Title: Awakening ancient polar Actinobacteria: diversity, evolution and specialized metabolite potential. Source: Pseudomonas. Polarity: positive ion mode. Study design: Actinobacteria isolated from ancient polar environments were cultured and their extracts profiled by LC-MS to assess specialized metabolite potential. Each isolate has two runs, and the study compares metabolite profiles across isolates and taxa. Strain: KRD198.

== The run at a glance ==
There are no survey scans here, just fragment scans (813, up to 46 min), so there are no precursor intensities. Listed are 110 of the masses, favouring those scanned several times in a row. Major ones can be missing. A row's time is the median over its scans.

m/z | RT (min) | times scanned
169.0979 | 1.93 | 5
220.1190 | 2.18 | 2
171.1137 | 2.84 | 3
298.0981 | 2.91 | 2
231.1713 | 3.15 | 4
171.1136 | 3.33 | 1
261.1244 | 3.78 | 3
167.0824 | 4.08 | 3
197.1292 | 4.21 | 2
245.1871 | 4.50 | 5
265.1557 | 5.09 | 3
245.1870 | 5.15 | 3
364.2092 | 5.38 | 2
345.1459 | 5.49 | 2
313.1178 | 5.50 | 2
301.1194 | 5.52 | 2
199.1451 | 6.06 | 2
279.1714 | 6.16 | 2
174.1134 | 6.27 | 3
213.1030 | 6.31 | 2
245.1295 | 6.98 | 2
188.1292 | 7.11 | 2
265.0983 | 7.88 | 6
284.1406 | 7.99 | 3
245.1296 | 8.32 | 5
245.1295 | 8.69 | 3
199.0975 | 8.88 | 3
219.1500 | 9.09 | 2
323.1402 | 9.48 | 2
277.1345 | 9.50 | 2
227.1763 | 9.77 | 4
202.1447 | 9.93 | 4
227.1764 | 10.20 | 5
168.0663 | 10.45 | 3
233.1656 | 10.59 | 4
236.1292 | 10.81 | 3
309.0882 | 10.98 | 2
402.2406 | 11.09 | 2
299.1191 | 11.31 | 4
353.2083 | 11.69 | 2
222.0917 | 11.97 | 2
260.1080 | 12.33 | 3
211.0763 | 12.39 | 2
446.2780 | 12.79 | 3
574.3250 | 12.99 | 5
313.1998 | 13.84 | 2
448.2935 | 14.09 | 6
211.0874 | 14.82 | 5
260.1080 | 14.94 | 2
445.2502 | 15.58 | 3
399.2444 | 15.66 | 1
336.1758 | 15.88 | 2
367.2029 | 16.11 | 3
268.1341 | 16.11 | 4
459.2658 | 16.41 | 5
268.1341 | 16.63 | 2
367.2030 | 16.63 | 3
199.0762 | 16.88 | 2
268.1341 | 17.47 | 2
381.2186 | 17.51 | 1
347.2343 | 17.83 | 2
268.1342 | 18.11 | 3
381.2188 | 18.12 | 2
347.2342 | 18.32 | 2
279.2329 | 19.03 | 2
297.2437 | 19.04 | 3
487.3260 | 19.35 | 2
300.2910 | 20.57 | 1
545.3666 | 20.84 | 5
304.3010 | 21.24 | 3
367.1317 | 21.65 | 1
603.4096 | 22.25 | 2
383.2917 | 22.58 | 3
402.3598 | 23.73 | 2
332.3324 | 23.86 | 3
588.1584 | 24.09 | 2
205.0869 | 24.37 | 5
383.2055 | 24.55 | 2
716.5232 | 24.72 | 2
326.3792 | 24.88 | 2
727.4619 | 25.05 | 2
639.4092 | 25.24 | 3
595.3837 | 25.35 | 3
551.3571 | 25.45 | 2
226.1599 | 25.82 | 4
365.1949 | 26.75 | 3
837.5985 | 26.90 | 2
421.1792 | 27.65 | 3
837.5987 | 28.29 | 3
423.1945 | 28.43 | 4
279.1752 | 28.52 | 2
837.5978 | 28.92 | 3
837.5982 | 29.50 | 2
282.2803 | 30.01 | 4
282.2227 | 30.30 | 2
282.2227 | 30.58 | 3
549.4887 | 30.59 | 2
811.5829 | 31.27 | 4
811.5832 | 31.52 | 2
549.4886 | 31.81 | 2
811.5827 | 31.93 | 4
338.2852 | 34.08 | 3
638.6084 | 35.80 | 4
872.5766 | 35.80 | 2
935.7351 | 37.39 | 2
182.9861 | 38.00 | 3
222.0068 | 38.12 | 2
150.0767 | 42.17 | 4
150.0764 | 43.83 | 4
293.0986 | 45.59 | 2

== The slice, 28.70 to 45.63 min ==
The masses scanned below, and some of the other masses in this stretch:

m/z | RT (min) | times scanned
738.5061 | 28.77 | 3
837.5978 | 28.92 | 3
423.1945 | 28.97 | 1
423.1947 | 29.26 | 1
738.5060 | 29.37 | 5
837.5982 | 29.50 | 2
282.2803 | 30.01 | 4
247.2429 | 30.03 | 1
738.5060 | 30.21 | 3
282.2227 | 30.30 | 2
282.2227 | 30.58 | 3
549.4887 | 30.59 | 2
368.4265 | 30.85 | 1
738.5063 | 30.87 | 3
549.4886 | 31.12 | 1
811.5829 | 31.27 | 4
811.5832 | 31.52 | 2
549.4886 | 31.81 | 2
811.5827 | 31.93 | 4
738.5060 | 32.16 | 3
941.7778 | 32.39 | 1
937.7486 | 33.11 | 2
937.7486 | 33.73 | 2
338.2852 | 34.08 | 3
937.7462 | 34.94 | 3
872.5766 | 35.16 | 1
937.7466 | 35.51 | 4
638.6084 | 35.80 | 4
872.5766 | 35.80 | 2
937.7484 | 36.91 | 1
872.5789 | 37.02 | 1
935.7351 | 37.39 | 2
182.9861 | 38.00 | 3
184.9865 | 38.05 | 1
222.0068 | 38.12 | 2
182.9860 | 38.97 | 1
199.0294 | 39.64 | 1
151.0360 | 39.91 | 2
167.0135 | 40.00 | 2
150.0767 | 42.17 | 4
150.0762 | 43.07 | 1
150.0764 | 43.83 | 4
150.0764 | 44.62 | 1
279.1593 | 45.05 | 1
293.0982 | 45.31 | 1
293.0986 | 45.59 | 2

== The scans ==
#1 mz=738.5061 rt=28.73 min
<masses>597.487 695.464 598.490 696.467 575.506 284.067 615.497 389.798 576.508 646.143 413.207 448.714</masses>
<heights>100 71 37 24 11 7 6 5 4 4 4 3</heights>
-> Assigned product ions: 695.464 C37H69NaO8P+, 615.497 C37H68NaO5+, 575.506 C37H67O4+, 284.067 C10H16NNaO5P+. C39H74NNaO8P+; most likely C39H74NO8P as [M+Na]+. No structure assigned. Class: Glycerophospholipids.

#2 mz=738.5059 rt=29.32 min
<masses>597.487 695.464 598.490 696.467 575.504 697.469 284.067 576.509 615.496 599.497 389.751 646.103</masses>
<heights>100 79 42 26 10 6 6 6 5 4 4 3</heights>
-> Assigned ions: 695.464 C37H69NaO8P+, 615.496 C37H68NaO5+, 284.067 C10H16NNaO5P+. C39H74NNaO8P+; most likely C39H74NO8P as [M+Na]+. No structure assigned. Class: Glycerophospholipids.

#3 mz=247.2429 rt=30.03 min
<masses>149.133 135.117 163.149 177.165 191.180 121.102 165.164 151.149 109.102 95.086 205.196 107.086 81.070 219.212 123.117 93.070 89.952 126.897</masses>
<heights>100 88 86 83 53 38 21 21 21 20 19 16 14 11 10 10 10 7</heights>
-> Assigned ions: 191.180 C14H23+, 177.165 C13H21+, 163.149 C12H19+, 149.133 C11H17+, 135.117 C10H15+, 121.102 C9H13+. Composition C18H31+; not identified further. May be an in-source fragment.

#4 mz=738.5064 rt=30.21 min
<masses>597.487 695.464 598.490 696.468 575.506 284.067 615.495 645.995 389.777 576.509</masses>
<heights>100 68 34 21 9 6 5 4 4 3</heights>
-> Peaks explained: 695.464 C37H69NaO8P+, 575.506 C37H67O4+, 284.067 C10H16NNaO5P+. C39H74NNaO8P+; most likely C39H74NO8P as [M+Na]+. No structure assigned. Class: Glycerophospholipids.

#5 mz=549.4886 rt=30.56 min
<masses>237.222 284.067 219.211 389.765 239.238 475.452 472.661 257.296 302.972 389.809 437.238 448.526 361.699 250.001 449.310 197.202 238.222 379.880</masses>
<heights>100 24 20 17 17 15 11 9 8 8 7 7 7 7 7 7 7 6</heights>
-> Fragments: 239.238 C16H31O+, 237.222 C16H29O+, 219.211 C16H27+. Best ion formula, uncertain: C35H65O4+.

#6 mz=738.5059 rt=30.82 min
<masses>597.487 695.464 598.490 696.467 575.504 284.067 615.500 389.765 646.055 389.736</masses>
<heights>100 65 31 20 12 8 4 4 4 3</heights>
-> Assigned ions: 695.464 C37H69NaO8P+, 284.067 C10H16NNaO5P+. C39H74NNaO8P+; most likely C39H74NO8P as [M+Na]+. No structure assigned. Class: Glycerophospholipids.

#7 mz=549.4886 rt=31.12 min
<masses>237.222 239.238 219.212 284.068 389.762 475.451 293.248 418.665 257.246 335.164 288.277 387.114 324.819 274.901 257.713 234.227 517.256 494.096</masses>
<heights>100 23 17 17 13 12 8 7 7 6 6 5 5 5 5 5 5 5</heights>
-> Best ion formula, uncertain: C35H65O4+. This scan alone may not settle the call.

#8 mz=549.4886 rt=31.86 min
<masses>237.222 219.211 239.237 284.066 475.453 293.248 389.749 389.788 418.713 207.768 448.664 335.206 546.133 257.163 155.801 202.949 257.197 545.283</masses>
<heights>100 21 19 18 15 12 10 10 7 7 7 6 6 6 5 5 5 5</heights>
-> Assigned ions: 475.453 C32H59O2+, 239.237 C16H31O+, 237.222 C16H29O+, 219.211 C16H27+. Best ion formula, uncertain: C35H65O4+.

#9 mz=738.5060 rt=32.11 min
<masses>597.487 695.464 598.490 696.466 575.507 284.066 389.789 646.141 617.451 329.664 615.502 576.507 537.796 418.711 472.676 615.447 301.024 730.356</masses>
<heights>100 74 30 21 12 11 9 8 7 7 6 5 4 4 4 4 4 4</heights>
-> Fragments: 695.464 C37H69NaO8P+, 575.507 C37H67O4+, 284.066 C10H16NNaO5P+. C39H74NNaO8P+; most likely C39H74NO8P as [M+Na]+. No structure assigned. Class: Glycerophospholipids.

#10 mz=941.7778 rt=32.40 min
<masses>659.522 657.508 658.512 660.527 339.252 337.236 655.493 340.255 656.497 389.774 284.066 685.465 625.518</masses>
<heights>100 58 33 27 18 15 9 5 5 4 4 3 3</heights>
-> Best ion formula, uncertain: C57H106NaO8+.

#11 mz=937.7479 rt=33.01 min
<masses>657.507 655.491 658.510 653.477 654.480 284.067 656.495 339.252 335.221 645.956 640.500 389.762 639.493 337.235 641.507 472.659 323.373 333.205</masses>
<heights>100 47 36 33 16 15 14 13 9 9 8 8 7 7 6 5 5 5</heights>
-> Best ion formula, uncertain: C57H102NaO8+.

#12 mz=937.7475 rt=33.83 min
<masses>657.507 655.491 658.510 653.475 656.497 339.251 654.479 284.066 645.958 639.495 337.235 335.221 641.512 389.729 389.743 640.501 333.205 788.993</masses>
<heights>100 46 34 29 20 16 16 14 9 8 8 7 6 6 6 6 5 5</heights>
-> Best ion formula, uncertain: C57H102NaO8+.

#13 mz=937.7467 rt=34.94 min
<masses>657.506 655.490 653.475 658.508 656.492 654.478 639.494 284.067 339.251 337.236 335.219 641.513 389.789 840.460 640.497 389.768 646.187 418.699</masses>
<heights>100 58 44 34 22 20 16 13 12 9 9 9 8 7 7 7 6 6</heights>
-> Best ion formula, uncertain: C57H102NaO8+.

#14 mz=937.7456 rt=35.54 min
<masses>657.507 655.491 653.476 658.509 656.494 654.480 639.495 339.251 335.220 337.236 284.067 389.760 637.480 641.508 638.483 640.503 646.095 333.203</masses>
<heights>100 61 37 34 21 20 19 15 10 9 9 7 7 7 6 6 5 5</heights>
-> Best ion formula, uncertain: C57H102NaO8+.

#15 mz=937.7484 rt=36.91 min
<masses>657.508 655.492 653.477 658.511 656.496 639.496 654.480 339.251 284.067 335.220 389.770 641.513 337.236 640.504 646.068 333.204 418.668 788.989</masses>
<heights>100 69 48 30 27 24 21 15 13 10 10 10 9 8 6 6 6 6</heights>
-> Best ion formula, uncertain: C57H102NaO8+.

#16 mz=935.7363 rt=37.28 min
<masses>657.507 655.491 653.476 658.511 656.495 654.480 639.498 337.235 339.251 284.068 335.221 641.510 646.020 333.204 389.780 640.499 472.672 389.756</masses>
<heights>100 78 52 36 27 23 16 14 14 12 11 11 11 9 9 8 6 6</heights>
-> Best ion formula, uncertain: C57H100NaO8+.

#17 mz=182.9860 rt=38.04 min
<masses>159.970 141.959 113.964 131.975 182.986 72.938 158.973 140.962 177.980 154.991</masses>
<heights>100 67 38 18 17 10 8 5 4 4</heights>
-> Likely inorganic or metal-containing ion.

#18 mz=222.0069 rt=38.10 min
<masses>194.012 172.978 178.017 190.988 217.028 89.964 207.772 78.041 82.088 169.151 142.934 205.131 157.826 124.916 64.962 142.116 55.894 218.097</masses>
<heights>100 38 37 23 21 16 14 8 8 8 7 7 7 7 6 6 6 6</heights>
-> Tentative formulas, best first: C6H8NO6S+ 0.20. Losses from the precursor: CO to 194.012, CO2 to 178.017, C5H8O4 to 89.964.

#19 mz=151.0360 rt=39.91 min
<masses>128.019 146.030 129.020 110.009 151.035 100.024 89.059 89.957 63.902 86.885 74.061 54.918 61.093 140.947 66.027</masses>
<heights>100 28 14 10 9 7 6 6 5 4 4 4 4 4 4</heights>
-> Likely magnesium adduct ion: MgC5H7N2O2+.

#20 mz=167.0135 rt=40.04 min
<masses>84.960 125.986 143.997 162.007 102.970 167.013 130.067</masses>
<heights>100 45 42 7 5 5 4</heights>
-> Likely inorganic or metal-containing ion.

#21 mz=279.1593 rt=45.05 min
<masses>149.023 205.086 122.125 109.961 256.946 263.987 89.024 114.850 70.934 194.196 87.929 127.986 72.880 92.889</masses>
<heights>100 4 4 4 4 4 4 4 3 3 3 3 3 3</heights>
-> Fragments: 205.086 C12H13O3+, 149.023 C8H5O3+. [M+H]+ of C16H22O4; a weak lead is Dibutyl phthalate, CCCCOC(=O)c1ccccc1C(=O)OCCCC or something close to it. Class: Benzene and substituted derivatives.
Structure candidates for C16H22O4 [M+H]+, most likely first:
  Dibutyl phthalate, CCCCOC(=O)c1ccccc1C(=O)OCCCC 0.43
  Butyl isobutyl phthalate, CCCCOC(=O)c1ccccc1C(=O)OCC(C)C 0.06
  Diisobutyl phthalate, CC(C)COC(=O)c1ccccc1C(=O)OCC(C)C 0.05
  something else 0.46

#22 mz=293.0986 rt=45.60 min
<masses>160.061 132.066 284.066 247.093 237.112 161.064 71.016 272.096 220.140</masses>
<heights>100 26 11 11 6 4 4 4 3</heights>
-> Losses from the precursor: CH2O2 to 247.093. By mass alone: 132.066 C5H10NO3+.

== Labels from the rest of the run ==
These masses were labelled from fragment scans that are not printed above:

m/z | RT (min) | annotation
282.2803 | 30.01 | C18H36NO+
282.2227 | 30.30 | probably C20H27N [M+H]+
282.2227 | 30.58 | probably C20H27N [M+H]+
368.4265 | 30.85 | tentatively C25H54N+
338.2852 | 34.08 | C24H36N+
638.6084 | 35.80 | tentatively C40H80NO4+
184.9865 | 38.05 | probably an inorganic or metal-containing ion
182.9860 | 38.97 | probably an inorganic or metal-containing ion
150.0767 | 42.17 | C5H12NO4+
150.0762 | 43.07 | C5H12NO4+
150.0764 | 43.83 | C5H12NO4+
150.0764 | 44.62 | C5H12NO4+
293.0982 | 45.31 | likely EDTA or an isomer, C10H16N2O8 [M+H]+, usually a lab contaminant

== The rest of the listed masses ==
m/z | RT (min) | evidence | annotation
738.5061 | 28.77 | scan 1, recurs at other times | probably C39H74NO8P [M+Na]+ (perhaps background, or a peak's tail)
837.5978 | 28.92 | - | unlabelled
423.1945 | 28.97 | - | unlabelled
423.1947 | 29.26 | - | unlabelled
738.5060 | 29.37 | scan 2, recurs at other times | probably C39H74NO8P [M+Na]+ (perhaps background, or a peak's tail)
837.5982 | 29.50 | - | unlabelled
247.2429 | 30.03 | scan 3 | C18H31+
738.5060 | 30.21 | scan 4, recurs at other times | probably C39H74NO8P [M+Na]+ (perhaps background, or a peak's tail)
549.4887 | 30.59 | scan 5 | tentatively C35H65O4+
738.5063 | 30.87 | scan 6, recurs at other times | probably C39H74NO8P [M+Na]+ (perhaps background, or a peak's tail)
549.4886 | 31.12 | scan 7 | tentatively C35H65O4+
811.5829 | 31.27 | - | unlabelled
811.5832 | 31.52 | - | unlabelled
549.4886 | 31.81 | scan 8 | tentatively C35H65O4+
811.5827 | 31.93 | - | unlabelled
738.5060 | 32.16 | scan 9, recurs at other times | probably C39H74NO8P [M+Na]+ (perhaps background, or a peak's tail)
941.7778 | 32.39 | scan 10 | tentatively C57H106NaO8+
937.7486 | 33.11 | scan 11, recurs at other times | tentatively C57H102NaO8+ (perhaps background, or a peak's tail)
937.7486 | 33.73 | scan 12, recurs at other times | tentatively C57H102NaO8+ (perhaps background, or a peak's tail)
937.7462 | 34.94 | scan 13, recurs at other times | tentatively C57H102NaO8+ (perhaps background, or a peak's tail)
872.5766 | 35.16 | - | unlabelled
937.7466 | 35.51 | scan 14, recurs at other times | tentatively C57H102NaO8+ (perhaps background, or a peak's tail)
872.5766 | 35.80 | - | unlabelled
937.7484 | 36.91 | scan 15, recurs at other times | tentatively C57H102NaO8+ (perhaps background, or a peak's tail)
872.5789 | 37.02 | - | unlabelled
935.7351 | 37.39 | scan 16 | tentatively C57H100NaO8+
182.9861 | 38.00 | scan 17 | probably an inorganic or metal-containing ion
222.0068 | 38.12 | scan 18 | unlabelled
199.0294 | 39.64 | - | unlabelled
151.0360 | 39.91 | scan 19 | probably a magnesium adduct ion
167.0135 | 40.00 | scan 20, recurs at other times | probably an inorganic or metal-containing ion (perhaps background, or a peak's tail)
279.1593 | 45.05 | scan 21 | tentatively Dibutyl phthalate or an isomer, C16H22O4 [M+H]+, usually a lab contaminant
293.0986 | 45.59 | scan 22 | unlabelled